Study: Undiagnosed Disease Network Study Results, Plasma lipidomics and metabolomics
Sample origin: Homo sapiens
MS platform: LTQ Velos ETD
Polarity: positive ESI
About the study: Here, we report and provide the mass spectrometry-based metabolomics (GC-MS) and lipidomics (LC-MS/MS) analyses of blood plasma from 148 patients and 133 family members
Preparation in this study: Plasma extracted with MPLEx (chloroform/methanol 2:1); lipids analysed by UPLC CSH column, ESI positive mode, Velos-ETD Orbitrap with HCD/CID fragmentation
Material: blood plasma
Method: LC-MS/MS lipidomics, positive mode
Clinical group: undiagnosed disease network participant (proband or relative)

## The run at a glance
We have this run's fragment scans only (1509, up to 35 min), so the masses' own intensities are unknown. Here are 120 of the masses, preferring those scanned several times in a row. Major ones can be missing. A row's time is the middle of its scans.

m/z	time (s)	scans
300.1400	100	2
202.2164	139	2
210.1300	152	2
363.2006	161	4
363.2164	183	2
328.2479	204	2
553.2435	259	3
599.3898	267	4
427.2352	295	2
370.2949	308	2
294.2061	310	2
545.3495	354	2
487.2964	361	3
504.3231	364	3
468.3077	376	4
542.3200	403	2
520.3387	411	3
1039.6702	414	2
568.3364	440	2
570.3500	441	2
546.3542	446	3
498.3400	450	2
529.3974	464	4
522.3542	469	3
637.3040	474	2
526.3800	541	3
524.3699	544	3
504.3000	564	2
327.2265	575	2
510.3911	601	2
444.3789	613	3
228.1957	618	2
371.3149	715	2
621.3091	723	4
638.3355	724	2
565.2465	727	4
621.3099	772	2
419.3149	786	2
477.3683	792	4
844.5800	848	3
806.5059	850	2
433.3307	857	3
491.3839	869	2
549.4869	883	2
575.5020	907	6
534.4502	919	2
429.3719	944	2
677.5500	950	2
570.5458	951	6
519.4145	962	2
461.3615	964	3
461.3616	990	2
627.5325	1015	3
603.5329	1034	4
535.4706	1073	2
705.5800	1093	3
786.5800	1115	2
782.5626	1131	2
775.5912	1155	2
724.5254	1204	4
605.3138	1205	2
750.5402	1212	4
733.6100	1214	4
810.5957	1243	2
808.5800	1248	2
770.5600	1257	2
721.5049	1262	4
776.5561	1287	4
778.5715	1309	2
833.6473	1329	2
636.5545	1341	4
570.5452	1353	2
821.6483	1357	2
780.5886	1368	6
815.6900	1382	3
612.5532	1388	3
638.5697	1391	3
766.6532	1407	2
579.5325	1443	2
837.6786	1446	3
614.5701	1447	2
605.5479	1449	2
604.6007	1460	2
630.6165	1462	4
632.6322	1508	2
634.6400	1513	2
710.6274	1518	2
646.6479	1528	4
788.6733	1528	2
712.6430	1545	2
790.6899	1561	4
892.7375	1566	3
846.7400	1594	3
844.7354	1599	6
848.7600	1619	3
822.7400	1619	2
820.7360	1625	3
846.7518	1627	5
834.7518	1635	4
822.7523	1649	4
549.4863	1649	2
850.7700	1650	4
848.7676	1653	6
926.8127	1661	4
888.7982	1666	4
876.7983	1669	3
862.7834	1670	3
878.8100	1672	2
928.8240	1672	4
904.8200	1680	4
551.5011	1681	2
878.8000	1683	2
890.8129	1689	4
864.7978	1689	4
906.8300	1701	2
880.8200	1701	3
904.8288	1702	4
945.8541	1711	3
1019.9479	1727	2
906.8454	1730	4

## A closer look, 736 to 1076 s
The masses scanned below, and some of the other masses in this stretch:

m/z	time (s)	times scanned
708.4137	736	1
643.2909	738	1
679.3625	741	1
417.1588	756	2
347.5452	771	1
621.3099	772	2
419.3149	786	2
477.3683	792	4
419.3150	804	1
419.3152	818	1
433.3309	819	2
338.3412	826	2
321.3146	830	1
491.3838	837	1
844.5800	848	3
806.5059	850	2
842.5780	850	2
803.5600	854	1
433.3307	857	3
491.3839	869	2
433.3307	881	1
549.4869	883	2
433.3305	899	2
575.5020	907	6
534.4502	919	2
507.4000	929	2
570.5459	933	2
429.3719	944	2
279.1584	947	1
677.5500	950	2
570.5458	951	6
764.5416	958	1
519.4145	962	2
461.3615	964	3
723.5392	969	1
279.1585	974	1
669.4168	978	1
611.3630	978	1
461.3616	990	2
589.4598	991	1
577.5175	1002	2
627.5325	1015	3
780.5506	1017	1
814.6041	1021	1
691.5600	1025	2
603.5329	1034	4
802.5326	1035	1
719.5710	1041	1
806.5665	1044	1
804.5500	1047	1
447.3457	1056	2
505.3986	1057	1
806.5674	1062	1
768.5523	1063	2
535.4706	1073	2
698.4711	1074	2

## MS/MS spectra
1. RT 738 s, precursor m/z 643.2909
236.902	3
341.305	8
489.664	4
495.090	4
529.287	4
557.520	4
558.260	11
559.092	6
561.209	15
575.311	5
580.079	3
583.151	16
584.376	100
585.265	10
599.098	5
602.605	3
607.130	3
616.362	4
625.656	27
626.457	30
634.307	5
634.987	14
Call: Ion formula C33H50NaO7P2+; adduct and structure open. Another ion of the same compound would help confirm this.

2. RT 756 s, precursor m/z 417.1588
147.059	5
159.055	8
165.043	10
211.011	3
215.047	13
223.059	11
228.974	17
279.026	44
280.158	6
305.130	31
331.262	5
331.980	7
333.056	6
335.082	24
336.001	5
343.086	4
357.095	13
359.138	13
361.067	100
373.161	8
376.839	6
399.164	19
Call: Best ion formula, uncertain: C19H31O6P2+. A better scan would help confirm this. Much of the strong signal is not assigned to this ion.

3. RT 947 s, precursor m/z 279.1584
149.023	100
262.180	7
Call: Ion C16H23O4+, likely [M+H]+ of C16H22O4; structure open. (p = 0.77). Class: Benzene and substituted derivatives.
Assigned peaks:
m/z 149.023 C8H5O3+
Possible structures for C16H22O4 [M+H]+ (probability):
Dibutyl phthalate, CCCCOC(=O)c1ccccc1C(=O)OCCCC (27%)
Diisobutyl phthalate, CC(C)COC(=O)c1ccccc1C(=O)OCC(C)C (8%)
Octyl hydrogen phthalate, CCCCCCCCOC(=O)c1ccccc1C(=O)O (6%)
something else (59%)

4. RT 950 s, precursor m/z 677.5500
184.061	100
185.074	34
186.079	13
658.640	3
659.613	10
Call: Likely inorganic or metal-containing ion. A better scan would help confirm this. (p = 0.72)

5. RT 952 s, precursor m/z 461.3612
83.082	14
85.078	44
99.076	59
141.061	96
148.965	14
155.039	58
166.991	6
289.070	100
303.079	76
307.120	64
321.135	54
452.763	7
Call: Best ion formula, uncertain: C29H49O4+. A better scan would help confirm this. Much of the strong signal is not assigned to this ion.

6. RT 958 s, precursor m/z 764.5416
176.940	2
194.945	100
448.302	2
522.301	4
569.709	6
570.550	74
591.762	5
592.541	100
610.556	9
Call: Best ion formula, uncertain: C40H79NO10P+. A better scan would help confirm this. (p = 0.71).
Assigned peaks:
m/z 592.541 C34H75NO4P+

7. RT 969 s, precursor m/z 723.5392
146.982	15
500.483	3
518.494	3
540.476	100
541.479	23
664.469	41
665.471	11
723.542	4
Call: Tentatively the lipid SM 34:2;O2 (C39H77N2O6P, [M+Na]+). (p = 0.53).
Assigned peaks:
m/z 146.982 C2H5NaO4P+
m/z 664.469 C36H68NNaO6P+ (C3H9N lost)
m/z 723.542 precursor

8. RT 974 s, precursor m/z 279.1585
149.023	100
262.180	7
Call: Ion C16H23O4+, likely [M+H]+ of C16H22O4; structure open. (p = 0.98).
Assigned peaks:
m/z 149.023 C8H5O3+

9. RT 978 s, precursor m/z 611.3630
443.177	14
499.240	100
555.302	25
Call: Best ion formula, uncertain: C40H52O3P+. (p = 0.66). Class: Benzene and substituted derivatives.
Assigned peaks:
m/z 443.177 C28H28O3P+
m/z 499.240 C32H36O3P+
m/z 555.302 C36H44O3P+ (C4H8 lost)
Possible structures for C40H51O3P [M+H]+ (probability):
CC(C)(C)c1ccc(OP(Oc2ccc(-c3ccccc3)cc2)Oc2ccc(C(C)(C)C)cc2C(C)(C)C)c(C(C)(C)C)c1 (in silico) (10%)
something else (90%)

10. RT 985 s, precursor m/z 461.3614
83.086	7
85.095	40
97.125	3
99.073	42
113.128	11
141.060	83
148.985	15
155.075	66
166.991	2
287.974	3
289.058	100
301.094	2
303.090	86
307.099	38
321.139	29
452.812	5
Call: Best ion formula, uncertain: C29H49O4+. A better scan would help confirm this. Much of the strong signal is not assigned to this ion.

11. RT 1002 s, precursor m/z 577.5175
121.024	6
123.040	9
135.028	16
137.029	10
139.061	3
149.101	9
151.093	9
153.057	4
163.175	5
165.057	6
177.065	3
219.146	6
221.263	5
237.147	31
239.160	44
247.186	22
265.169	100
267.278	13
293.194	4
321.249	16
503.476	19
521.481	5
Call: Ion formula C37H69O4+; adduct and structure open. A better scan would help confirm this.

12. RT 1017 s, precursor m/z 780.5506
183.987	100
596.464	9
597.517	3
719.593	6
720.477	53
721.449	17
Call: Best ion formula, uncertain: C44H79NO8P+. A better scan would help confirm this.

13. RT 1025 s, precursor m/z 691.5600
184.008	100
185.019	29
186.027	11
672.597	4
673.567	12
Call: Likely inorganic or metal-containing ion. A better scan would help confirm this. (p = 0.78)

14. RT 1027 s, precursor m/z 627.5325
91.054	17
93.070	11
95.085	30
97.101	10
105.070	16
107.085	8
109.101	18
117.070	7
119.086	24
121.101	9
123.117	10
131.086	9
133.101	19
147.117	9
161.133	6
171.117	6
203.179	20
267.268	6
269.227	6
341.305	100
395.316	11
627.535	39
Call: Best ion formula, uncertain: C41H71O4+.
Assigned peaks:
m/z 91.054 C7H7+
m/z 93.070 C7H9+
m/z 95.085 C7H11+
m/z 97.101 C7H13+
m/z 105.070 C8H9+
m/z 107.085 C8H11+
m/z 109.101 C8H13+
m/z 117.070 C9H9+
m/z 119.086 C9H11+
m/z 121.101 C9H13+
m/z 123.117 C9H15+
m/z 131.086 C10H11+
m/z 133.101 C10H13+
m/z 147.117 C11H15+
m/z 161.133 C12H17+
m/z 171.117 C13H15+
m/z 203.179 C15H23+
m/z 267.268 C18H35O+
m/z 269.227 C20H29+
m/z 341.305 C21H41O3+
m/z 395.316 C24H43O4+
m/z 627.535 precursor

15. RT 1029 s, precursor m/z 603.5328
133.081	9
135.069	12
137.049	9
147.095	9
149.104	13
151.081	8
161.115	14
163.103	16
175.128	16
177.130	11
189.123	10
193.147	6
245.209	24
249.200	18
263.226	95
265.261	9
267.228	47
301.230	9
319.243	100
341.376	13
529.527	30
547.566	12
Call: Best ion formula, uncertain: C39H71O4+.

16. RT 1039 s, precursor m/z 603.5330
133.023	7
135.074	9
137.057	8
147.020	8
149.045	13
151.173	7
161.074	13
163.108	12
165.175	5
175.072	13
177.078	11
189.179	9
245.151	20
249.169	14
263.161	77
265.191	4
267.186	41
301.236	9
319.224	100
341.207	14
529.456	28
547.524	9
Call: Best ion formula, uncertain: C39H71O4+. A better scan would help confirm this.

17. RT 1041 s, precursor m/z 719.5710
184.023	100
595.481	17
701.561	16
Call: Best ion formula, uncertain: C39H80N2O7P+. A better scan would help confirm this.

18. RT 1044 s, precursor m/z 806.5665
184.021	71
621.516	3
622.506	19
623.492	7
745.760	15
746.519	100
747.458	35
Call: Best ion formula, uncertain: C46H81NO8P+. A better scan would help confirm this.

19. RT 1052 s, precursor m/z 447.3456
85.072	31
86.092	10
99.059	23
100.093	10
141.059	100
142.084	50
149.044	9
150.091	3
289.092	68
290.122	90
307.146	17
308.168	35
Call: Best ion formula, uncertain: C28H47O4+. A better scan would help confirm this. Much of the strong signal is not assigned to this ion.

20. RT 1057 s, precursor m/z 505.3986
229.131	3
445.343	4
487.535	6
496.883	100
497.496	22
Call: Best ion formula, uncertain: C30H53N2O4+. A better scan would help confirm this. Much of the strong signal is not assigned to this ion.

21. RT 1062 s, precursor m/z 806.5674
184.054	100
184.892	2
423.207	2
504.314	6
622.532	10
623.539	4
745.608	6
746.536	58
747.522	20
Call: Best ion formula, uncertain: C46H81NO8P+. A better scan would help confirm this. Much of the strong signal is not assigned to this ion.

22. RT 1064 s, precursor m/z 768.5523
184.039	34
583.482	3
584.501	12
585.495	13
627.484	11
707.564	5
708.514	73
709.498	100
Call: Best ion formula, uncertain: C43H79NO8P+.

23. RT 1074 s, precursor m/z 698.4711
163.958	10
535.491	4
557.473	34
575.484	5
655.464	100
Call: Ion C36H70NNaO8P+, likely [M+Na]+ of C36H70NO8P; structure open. A better scan would help confirm this. (p = 0.93).
Assigned peaks:
m/z 655.464 C35H69NaO7P+ (HNCO lost)

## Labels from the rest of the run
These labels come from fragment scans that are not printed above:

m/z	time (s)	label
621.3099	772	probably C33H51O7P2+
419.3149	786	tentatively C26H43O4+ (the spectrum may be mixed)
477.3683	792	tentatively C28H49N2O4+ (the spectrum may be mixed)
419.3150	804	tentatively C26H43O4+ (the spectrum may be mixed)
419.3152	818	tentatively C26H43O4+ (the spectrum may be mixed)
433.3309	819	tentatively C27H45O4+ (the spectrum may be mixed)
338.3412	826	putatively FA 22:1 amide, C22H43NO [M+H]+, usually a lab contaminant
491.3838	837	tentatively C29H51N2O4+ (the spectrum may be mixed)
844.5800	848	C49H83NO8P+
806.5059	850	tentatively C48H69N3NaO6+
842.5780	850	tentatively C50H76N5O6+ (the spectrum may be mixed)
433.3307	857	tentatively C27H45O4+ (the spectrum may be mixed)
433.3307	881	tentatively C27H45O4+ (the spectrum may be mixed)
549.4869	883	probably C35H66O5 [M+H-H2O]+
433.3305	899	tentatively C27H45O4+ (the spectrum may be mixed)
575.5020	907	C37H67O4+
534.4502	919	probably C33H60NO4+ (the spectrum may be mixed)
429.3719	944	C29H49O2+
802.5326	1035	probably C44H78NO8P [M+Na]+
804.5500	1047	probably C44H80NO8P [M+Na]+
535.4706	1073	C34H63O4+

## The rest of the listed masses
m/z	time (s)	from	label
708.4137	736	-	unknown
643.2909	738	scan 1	probably C33H50NaO7P2+
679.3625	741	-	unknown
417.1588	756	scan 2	tentatively C19H31O6P2+ (the spectrum may be mixed)
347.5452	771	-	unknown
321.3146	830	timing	probably [M+H-NH3]+ of the molecule that gives 338.3412 (putatively FA 22:1 amide), usually a lab contaminant
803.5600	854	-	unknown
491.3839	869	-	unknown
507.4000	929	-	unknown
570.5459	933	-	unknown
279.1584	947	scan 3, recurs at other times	probably C16H22O4 [M+H]+ (perhaps background, or a peak's tail)
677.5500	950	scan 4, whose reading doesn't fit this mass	unknown
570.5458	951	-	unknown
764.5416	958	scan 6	tentatively C40H79NO10P+
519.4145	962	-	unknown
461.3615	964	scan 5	tentatively C29H49O4+ (the spectrum may be mixed)
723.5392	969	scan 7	tentatively SM 34:2;O2, C39H77N2O6P [M+Na]+
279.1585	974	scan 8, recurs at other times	probably C16H22O4 [M+H]+ (perhaps background, or a peak's tail)
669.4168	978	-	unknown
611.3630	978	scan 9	tentatively C40H52O3P+
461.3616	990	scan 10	tentatively C29H49O4+ (the spectrum may be mixed)
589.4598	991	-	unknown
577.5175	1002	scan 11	probably C37H69O4+
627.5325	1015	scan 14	tentatively C41H71O4+
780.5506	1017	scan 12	tentatively C44H79NO8P+
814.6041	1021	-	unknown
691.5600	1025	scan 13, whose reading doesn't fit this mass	unknown
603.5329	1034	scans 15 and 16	tentatively C39H71O4+
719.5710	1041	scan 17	tentatively C39H80N2O7P+
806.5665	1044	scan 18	tentatively C46H81NO8P+
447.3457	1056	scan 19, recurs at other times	tentatively C28H47O4+ (the spectrum may be mixed) (perhaps background, or a peak's tail)
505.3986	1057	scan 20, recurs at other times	tentatively C30H53N2O4+ (the spectrum may be mixed) (perhaps background, or a peak's tail)
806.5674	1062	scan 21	tentatively C46H81NO8P+ (the spectrum may be mixed)
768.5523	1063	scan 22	tentatively C43H79NO8P+
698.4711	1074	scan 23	probably C36H70NO8P [M+Na]+

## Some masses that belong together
- At 826 s, 2 masses probably come from one molecule, putatively FA 22:1 amide (C22H43NO), usually a lab contaminant: 338.3412 [M+H]+ and 321.3146 [M+H-NH3]+.